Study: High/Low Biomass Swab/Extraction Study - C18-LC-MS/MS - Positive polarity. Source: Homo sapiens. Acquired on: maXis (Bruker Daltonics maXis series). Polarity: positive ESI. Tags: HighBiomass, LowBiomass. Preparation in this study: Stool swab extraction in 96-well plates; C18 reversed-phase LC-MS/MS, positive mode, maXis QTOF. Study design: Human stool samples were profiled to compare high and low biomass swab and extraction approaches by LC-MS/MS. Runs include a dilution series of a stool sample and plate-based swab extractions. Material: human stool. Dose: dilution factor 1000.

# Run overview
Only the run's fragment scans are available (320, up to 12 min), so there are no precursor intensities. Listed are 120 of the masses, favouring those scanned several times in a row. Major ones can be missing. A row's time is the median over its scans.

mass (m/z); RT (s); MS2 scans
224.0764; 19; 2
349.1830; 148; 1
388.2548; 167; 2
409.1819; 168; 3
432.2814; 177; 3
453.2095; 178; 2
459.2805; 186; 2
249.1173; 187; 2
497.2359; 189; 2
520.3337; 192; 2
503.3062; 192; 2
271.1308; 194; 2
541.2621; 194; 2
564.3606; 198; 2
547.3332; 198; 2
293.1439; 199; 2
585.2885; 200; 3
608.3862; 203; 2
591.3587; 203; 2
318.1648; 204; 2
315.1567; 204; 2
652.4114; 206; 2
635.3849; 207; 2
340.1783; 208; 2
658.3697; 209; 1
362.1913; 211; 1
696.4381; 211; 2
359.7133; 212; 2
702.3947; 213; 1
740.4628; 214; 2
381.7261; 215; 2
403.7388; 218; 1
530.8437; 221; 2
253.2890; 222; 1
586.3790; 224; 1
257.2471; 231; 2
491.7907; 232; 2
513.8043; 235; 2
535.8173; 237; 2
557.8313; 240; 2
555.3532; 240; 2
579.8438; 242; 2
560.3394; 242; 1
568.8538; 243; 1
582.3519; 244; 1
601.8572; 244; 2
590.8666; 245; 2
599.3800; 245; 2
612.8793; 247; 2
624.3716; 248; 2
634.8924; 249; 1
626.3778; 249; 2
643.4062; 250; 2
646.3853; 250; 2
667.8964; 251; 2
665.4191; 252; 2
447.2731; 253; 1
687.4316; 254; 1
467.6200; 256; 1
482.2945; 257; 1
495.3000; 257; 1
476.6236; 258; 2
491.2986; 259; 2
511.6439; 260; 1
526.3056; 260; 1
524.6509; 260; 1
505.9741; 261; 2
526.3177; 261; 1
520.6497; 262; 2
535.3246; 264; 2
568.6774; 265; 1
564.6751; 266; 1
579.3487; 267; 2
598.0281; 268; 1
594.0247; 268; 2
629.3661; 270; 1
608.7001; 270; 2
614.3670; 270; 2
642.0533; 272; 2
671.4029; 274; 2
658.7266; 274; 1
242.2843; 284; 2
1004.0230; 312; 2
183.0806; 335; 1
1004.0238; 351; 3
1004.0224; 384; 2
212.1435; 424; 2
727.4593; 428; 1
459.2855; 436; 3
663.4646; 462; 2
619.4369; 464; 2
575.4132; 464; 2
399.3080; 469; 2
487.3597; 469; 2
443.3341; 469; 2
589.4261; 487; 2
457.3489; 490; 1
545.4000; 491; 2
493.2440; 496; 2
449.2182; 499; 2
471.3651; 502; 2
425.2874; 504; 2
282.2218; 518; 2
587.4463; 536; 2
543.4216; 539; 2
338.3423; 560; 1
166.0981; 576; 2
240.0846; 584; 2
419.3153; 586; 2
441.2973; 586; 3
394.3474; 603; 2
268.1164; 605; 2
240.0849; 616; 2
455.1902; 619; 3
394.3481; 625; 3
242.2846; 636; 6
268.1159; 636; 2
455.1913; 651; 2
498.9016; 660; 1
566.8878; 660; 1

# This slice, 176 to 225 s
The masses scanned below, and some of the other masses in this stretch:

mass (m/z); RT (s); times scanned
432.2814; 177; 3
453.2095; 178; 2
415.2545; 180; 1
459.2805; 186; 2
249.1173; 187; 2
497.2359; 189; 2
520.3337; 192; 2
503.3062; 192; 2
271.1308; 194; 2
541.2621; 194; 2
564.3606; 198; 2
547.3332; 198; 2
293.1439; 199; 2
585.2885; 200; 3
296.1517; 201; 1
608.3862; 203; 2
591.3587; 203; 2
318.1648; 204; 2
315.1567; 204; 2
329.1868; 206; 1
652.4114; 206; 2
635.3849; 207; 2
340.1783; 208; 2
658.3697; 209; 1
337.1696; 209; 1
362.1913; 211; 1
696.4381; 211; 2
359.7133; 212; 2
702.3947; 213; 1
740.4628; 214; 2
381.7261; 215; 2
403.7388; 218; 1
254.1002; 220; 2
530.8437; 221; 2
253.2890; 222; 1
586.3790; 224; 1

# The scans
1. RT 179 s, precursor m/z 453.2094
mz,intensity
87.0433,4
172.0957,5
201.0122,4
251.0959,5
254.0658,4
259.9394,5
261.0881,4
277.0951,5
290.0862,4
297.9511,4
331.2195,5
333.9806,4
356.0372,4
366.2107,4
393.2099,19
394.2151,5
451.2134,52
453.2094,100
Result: Small ions: 87.0433 C4H7O2+. No confident formula. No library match.

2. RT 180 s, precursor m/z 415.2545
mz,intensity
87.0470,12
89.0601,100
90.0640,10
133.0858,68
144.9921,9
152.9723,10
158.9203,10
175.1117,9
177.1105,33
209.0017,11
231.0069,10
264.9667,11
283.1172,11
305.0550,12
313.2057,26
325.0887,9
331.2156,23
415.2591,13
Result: [M+H]+ of C18H38O10, probably Nonaethylene glycol, OCCOCCOCCOCCOCCOCCOCCOCCOCCO. Likely class: Organooxygen compounds.
Possible structures for C18H38O10 [M+H]+ (probability):
Nonaethylene glycol, OCCOCCOCCOCCOCCOCCOCCOCCOCCO (0.81)
OCCOCCOCCOCC(COCCO)COCCOCCOCCO (0.04)
none of these (0.15)
Peaks:
89.0601 C4H9O2+
175.1117 C12H15O+
415.2591 C18H39O10+ precursor

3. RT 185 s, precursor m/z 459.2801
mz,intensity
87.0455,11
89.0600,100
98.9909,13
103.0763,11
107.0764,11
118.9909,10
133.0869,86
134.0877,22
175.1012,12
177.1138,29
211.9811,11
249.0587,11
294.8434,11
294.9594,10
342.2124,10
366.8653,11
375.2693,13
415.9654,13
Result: [M+H]+ of C20H42O11, probably decaethylene glycol, OCCOCCOCCOCCOCCOCCOCCOCCOCCOCCO. Likely class: Organooxygen compounds.
Possible structures for C20H42O11 [M+H]+ (probability):
decaethylene glycol, OCCOCCOCCOCCOCCOCCOCCOCCOCCOCCO (0.81)
none of these (0.19)
Peaks:
87.0455 C4H7O2+
89.0600 C4H9O2+
103.0763 C5H11O2+
249.0587 C9H13O8+

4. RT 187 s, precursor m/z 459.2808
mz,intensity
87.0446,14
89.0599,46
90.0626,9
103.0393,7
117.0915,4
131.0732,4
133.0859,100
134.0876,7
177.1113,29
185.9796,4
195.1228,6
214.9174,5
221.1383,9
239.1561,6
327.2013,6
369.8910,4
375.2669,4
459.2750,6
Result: Ion formula C20H43O11+; adduct and structure open. Likely class: Organooxygen compounds.
Peaks:
87.0446 C4H7O2+
89.0599 C4H9O2+
103.0393 C4H7O3+
117.0915 C6H13O2+
195.1228 C8H19O5+
327.2013 C14H31O8+
459.2750 C20H43O11+ precursor

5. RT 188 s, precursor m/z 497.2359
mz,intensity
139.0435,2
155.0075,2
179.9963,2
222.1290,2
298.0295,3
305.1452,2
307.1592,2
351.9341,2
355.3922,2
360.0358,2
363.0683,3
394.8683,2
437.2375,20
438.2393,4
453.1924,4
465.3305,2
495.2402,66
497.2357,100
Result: Elutes with scan 3, and together they fit one molecule, C20H42O11, as [M+H]+ there and [M+K]+ here. So this ion is probably C20H42KO11+.

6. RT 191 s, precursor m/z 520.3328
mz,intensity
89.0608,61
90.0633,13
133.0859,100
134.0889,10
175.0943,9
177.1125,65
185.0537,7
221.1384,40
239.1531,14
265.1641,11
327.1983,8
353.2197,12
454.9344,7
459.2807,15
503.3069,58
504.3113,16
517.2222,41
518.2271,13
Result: [M+NH4]+ of C22H46O12, probably undecaethylene glycol, OCCOCCOCCOCCOCCOCCOCCOCCOCCOCCOCCO. Likely class: Organooxygen compounds. A better scan would help confirm this.
Possible structures for C22H46O12 [M+NH4]+ (probability):
undecaethylene glycol, OCCOCCOCCOCCOCCOCCOCCOCCOCCOCCOCCO (0.90)
none of these (0.10)
Peaks:
89.0608 C4H9O2+
265.1641 C12H25O6+
459.2807 C20H43O11+ (C2H7NO lost)
503.3069 C22H47O12+ (NH3 lost)

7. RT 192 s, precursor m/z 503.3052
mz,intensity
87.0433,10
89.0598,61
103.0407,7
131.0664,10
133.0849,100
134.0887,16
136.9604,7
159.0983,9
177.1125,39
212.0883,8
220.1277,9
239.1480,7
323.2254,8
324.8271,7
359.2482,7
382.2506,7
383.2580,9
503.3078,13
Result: Appears at about the same time as scan 6, and the two masses fit one molecule, C22H46O12, as [M+NH4]+ there and [M+H]+ here. [M+H]+ of C22H46O12, probably undecaethylene glycol, OCCOCCOCCOCCOCCOCCOCCOCCOCCOCCOCCO. Likely class: Organooxygen compounds.
Possible structures for C22H46O12 [M+H]+ (probability):
undecaethylene glycol, OCCOCCOCCOCCOCCOCCOCCOCCOCCOCCOCCO (0.85)
none of these (0.15)
Peaks:
87.0433 C4H7O2+
89.0598 C4H9O2+
239.1480 C10H23O6+
503.3078 C22H47O12+ precursor

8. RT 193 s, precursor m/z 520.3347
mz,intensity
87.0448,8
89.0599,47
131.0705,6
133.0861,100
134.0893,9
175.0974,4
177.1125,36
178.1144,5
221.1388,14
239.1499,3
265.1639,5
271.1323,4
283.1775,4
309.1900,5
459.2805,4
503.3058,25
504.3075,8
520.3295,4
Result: C22H46O12, [M+NH4]+: undecaethylene glycol or an isomer (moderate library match). OCCOCCOCCOCCOCCOCCOCCOCCOCCOCCOCCO. Class: Organic oxygen compounds / Organooxygen compounds.
Peaks:
87.0448 C4H7O2+
89.0599 C4H9O2+
131.0705 C6H11O3+
175.0974 C8H15O4+
271.1323 C17H19O3+
503.3058 C22H47O12+ (NH3 lost)
520.3295 C22H50NO12+ precursor

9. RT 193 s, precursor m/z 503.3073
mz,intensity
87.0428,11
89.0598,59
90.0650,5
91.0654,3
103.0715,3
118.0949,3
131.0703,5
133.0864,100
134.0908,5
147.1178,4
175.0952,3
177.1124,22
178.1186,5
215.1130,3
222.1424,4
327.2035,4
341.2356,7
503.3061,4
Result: Comes out with scan 6, and together they fit one molecule, C22H46O12, as [M+NH4]+ there and [M+H]+ here. Tentative: undecaethylene glycol (C22H46O12, [M+H]+), OCCOCCOCCOCCOCCOCCOCCOCCOCCOCCOCCO, or a close isomer. Class: Organic oxygen compounds / Organooxygen compounds.
Peaks:
87.0428 C4H7O2+
89.0598 C4H9O2+
131.0703 C6H11O3+
175.0952 C8H15O4+
327.2035 C14H31O8+
503.3061 C22H47O12+ precursor

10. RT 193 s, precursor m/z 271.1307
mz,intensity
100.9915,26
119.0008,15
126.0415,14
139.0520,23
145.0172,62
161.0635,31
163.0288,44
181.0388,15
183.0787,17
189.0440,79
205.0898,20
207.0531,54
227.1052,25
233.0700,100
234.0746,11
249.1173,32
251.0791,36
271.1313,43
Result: Likely calcium adduct ion: CaC9H24N2O3Na+.

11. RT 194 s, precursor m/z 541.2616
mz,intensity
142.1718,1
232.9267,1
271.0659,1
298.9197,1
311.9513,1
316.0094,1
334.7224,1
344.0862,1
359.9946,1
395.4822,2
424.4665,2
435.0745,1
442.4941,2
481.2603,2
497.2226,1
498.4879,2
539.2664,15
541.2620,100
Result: Elutes with scan 6, and together they fit one molecule, C22H46O12, as [M+NH4]+ there and [M+K]+ here. That would make the ion C22H46KO12+.

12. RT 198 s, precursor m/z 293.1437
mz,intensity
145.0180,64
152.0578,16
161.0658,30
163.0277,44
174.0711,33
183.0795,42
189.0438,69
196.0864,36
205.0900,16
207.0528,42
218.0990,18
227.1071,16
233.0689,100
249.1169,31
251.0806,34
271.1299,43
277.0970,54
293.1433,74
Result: Likely calcium adduct ion: CaC15H25O3+.

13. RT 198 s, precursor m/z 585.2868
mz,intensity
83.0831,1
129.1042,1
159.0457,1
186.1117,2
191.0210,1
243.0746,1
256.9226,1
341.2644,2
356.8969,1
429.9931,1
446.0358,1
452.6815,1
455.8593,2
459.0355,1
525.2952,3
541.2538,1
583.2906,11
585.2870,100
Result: Ion formula C24H50KO13+; adduct and structure open. Another ion of the same compound would help confirm this.

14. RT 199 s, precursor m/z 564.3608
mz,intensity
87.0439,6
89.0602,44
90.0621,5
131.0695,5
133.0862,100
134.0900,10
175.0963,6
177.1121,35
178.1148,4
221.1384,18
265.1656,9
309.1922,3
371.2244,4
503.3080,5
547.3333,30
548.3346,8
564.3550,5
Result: Level 3: C24H50O13 | [M+NH4]+ | dodecaethylene glycol or isomer | C(COCCO)OCCOCCOCCOCCOCCOCCOCCOCCOCCOCCO.
Peaks:
87.0439 C4H7O2+
89.0602 C4H9O2+
131.0695 C6H11O3+
175.0963 C8H15O4+
265.1656 C12H25O6+
309.1922 C14H29O7+
547.3333 C24H51O13+ (NH3 lost)
564.3550 C24H54NO13+ precursor

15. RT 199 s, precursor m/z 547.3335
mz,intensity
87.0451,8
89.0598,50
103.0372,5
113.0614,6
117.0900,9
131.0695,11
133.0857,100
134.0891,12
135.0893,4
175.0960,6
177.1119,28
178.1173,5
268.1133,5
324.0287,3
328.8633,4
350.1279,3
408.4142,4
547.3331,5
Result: Elutes with scan 14, and together they fit one molecule, C24H50O13, as [M+NH4]+ there and [M+H]+ here. So this ion is probably C24H51O13+.
Peaks:
87.0451 C4H7O2+
89.0598 C4H9O2+
117.0900 C6H13O2+
131.0695 C6H11O3+
175.0960 C8H15O4+
547.3331 C24H51O13+ precursor

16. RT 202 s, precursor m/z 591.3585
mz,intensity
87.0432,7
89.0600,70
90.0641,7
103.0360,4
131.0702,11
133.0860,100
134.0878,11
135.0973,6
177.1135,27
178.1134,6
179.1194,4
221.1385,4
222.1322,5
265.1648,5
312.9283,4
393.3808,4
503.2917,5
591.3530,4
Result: Formula C26H54O14, ion [M+H]+. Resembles HO-PEG13-OH (C(COCCOCCO)OCCOCCOCCOCCOCCOCCOCCOCCOCCOCCO) but not peak for peak; possibly an isomer.
Peaks:
87.0432 C4H7O2+
89.0600 C4H9O2+
131.0702 C6H11O3+
265.1648 C12H25O6+
591.3530 C26H55O14+ precursor

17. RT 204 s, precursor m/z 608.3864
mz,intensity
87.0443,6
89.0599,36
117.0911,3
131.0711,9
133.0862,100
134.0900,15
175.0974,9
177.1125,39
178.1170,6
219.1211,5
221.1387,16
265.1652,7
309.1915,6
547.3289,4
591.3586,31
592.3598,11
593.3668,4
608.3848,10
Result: Appears at about the same time as scan 16, and the two masses fit one molecule, C26H54O14, as [M+H]+ there and [M+NH4]+ here. Tentative: HO-PEG13-OH (C26H54O14, [M+NH4]+), OCCOCCOCCOCCOCCOCCOCCOCCOCCOCCOCCOCCOCCO, or a close isomer.
Peaks:
87.0443 C4H7O2+
89.0599 C4H9O2+
117.0911 C6H13O2+
219.1211 C10H19O5+
265.1652 C12H25O6+
309.1915 C14H29O7+
608.3848 C26H58NO14+ precursor

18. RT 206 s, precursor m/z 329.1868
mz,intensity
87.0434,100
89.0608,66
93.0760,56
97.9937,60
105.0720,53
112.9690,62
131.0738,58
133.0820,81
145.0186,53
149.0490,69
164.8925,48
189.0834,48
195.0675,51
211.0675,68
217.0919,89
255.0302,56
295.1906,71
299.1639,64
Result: Tentative composition C19H25N2O3+. Much of the strong signal is not assigned to this ion.

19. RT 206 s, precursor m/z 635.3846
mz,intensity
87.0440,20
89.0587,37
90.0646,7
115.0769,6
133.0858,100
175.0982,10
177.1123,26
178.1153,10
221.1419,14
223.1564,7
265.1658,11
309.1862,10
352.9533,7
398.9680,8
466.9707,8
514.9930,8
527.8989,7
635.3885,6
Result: [M+H]+ of C28H58O15, probably HO-PEG14-OH, OCCOCCOCCOCCOCCOCCOCCOCCOCCOCCOCCOCCOCCOCCO. Likely class: Organooxygen compounds.
Possible structures for C28H58O15 [M+H]+ (probability):
HO-PEG14-OH, OCCOCCOCCOCCOCCOCCOCCOCCOCCOCCOCCOCCOCCOCCO (0.85)
none of these (0.15)
Peaks:
87.0440 C4H7O2+
89.0587 C4H9O2+
115.0769 C6H11O2+
175.0982 C8H15O4+
265.1658 C12H25O6+
309.1862 C21H25O2+
635.3885 C28H59O15+ precursor

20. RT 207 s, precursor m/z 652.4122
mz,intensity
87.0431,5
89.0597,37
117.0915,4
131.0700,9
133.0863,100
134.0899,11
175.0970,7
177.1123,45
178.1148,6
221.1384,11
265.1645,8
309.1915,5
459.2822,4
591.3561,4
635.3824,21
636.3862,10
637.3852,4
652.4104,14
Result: Appears at about the same time as scan 19, and together they fit one molecule, C28H58O15, as [M+H]+ there and [M+NH4]+ here. Level 3: C28H58O15 | [M+NH4]+ | HO-PEG14-OH or isomer | OCCOCCOCCOCCOCCOCCOCCOCCOCCOCCOCCOCCOCCOCCO.
Peaks:
87.0431 C4H7O2+
89.0597 C4H9O2+
117.0915 C6H13O2+
131.0700 C6H11O3+
175.0970 C8H15O4+
309.1915 C14H29O7+
636.3862 C27H58NO15+ (CH4 lost)
652.4104 C28H62NO15+ precursor

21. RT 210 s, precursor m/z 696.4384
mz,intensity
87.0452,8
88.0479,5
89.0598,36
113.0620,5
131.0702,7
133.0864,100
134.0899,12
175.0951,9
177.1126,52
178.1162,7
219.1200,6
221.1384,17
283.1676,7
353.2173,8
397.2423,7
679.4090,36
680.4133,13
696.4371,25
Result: [M+NH4]+ of C30H62O16, probably HO-PEG15-OH, OCCOCCOCCOCCOCCOCCOCCOCCOCCOCCOCCOCCOCCOCCOCCO.
Possible structures for C30H62O16 [M+NH4]+ (probability):
HO-PEG15-OH, OCCOCCOCCOCCOCCOCCOCCOCCOCCOCCOCCOCCOCCOCCOCCO (0.73)
none of these (0.27)
Peaks:
87.0452 C4H7O2+
89.0598 C4H9O2+
131.0702 C6H11O3+
175.0951 C8H15O4+
283.1676 C19H23O2+
353.2173 C16H33O8+
679.4090 C30H63O16+ (NH3 lost)
696.4371 C30H66NO16+ precursor

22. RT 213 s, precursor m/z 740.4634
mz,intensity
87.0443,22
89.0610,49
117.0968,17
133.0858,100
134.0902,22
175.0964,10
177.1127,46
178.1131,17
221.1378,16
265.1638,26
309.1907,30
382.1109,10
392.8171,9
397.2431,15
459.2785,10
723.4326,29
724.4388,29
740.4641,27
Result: Ion formula C32H70NO17+; adduct and structure open. Likely class: Organooxygen compounds.
Peaks:
87.0443 C4H7O2+
89.0610 C4H9O2+
175.0964 C8H15O4+
265.1638 C12H25O6+
309.1907 C14H29O7+
397.2431 C18H37O9+
459.2785 C20H43O11+
723.4326 C32H67O17+ (NH3 lost)
724.4388 C31H66NO17+ (CH4 lost)
740.4641 C32H70NO17+ precursor

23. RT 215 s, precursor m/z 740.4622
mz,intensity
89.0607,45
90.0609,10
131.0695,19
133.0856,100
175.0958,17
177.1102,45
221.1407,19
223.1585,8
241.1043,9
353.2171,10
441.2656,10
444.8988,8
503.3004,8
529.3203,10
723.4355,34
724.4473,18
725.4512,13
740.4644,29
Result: Tentatively HO-PEG16-OH, OCCOCCOCCOCCOCCOCCOCCOCCOCCOCCOCCOCCOCCOCCOCCOCCO (C32H66O17, [M+NH4]+). Likely class: Organooxygen compounds.
Possible structures for C32H66O17 [M+NH4]+ (probability):
HO-PEG16-OH, OCCOCCOCCOCCOCCOCCOCCOCCOCCOCCOCCOCCOCCOCCOCCOCCO (0.64)
none of these (0.36)
Peaks:
89.0607 C4H9O2+
131.0695 C6H11O3+
175.0958 C8H15O4+
353.2171 C16H33O8+
723.4355 C32H67O17+ (NH3 lost)
740.4644 C32H70NO17+ precursor

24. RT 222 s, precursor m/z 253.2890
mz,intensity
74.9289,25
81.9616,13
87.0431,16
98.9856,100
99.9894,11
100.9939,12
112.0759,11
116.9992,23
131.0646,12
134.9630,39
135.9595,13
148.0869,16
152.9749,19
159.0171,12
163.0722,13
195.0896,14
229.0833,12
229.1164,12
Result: No confident formula. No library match.

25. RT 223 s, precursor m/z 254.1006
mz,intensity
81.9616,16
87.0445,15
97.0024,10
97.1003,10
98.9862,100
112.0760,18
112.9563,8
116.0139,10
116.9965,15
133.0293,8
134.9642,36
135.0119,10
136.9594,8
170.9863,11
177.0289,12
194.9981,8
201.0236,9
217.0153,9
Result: Small ions: 97.1003 C7H13+, 87.0445 C4H7O2+. No confident formula. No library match.

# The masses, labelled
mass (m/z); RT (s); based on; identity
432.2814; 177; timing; probably [M+NH4]+ of the molecule that gives 415.2545 (likely Nonaethylene glycol), usually a lab contaminant
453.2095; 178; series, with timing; probably [M+K]+ of the molecule that gives 415.2545 (likely Nonaethylene glycol), usually a lab contaminant
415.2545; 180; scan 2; likely Nonaethylene glycol, C18H38O10 [M+H]+, usually a lab contaminant
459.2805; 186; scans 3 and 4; likely decaethylene glycol, C20H42O11 [M+H]+, usually a lab contaminant
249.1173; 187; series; probably a PEG-type polymer or detergent, one of a series with steps of C2H4O
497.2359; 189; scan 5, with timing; probably [M+K]+ of the molecule that gives 459.2805 (likely decaethylene glycol), usually a lab contaminant
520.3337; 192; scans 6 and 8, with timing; probably [M+NH4]+ of the molecule that gives 503.3062 (likely undecaethylene glycol), usually a lab contaminant
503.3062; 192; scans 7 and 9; likely undecaethylene glycol, C22H46O12 [M+H]+, usually a lab contaminant
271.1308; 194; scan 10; probably a calcium adduct ion, in a PEG-type series, so probably a contaminant
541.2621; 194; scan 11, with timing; probably [M+K]+ of the molecule that gives 503.3062 (likely undecaethylene glycol), usually a lab contaminant
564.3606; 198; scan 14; tentatively dodecaethylene glycol or an isomer, C24H50O13 [M+NH4]+, usually a lab contaminant
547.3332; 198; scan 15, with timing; probably [M+H]+ of the molecule that gives 564.3606 (tentatively dodecaethylene glycol or an isomer), usually a lab contaminant
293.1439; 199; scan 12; probably a calcium adduct ion, in a PEG-type series, so probably a contaminant
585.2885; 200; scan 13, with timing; probably [M+K]+ of the molecule that gives 564.3606 (tentatively dodecaethylene glycol or an isomer), usually a lab contaminant
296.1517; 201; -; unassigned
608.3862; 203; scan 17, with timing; probably [M+NH4]+ of the molecule that gives 591.3587 (tentatively HO-PEG13-OH or an isomer), usually a lab contaminant
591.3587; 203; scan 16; tentatively HO-PEG13-OH or an isomer, C26H54O14 [M+H]+, usually a lab contaminant
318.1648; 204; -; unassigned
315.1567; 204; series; probably a PEG-type polymer or detergent, one of a series with steps of C2H4O
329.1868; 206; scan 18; tentatively C19H25N2O3+ (the spectrum may be mixed)
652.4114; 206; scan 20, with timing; probably [M+NH4]+ of the molecule that gives 635.3849 (likely HO-PEG14-OH), usually a lab contaminant
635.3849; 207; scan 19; likely HO-PEG14-OH, C28H58O15 [M+H]+, usually a lab contaminant
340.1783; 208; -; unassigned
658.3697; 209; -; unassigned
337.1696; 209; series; probably a PEG-type polymer or detergent, one of a series with steps of C2H4O
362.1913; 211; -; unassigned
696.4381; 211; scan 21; likely HO-PEG15-OH, C30H62O16 [M+NH4]+, usually a lab contaminant
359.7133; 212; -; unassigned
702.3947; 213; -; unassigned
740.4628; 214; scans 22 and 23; tentatively HO-PEG16-OH, C32H66O17 [M+NH4]+, usually a lab contaminant
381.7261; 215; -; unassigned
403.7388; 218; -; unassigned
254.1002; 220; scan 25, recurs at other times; unassigned (perhaps background, or a peak's tail)
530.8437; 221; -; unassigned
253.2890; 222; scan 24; unassigned
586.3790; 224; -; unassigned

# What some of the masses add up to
- At 180 s, 3 masses probably come from one molecule, likely Nonaethylene glycol (C18H38O10), usually a lab contaminant: 415.2545 [M+H]+, 432.2814 [M+NH4]+ and 453.2095 [M+K]+.
- At 186 s, 2 masses probably come from one molecule, likely decaethylene glycol (C20H42O11), usually a lab contaminant: 459.2805 [M+H]+ and 497.2359 [M+K]+.
- At 192 s, 3 masses probably come from one molecule, likely undecaethylene glycol (C22H46O12), usually a lab contaminant: 503.3062 [M+H]+, 520.3337 [M+NH4]+ and 541.2621 [M+K]+.
- At 198 s, 3 masses probably come from one molecule, tentatively dodecaethylene glycol or an isomer (C24H50O13), usually a lab contaminant: 564.3606 [M+NH4]+, 547.3332 [M+H]+ and 585.2885 [M+K]+.
- At 203 s, 2 masses probably come from one molecule, tentatively HO-PEG13-OH or an isomer (C26H54O14), usually a lab contaminant: 591.3587 [M+H]+ and 608.3862 [M+NH4]+.
- At 207 s, 2 masses probably come from one molecule, likely HO-PEG14-OH (C28H58O15), usually a lab contaminant: 635.3849 [M+H]+ and 652.4114 [M+NH4]+.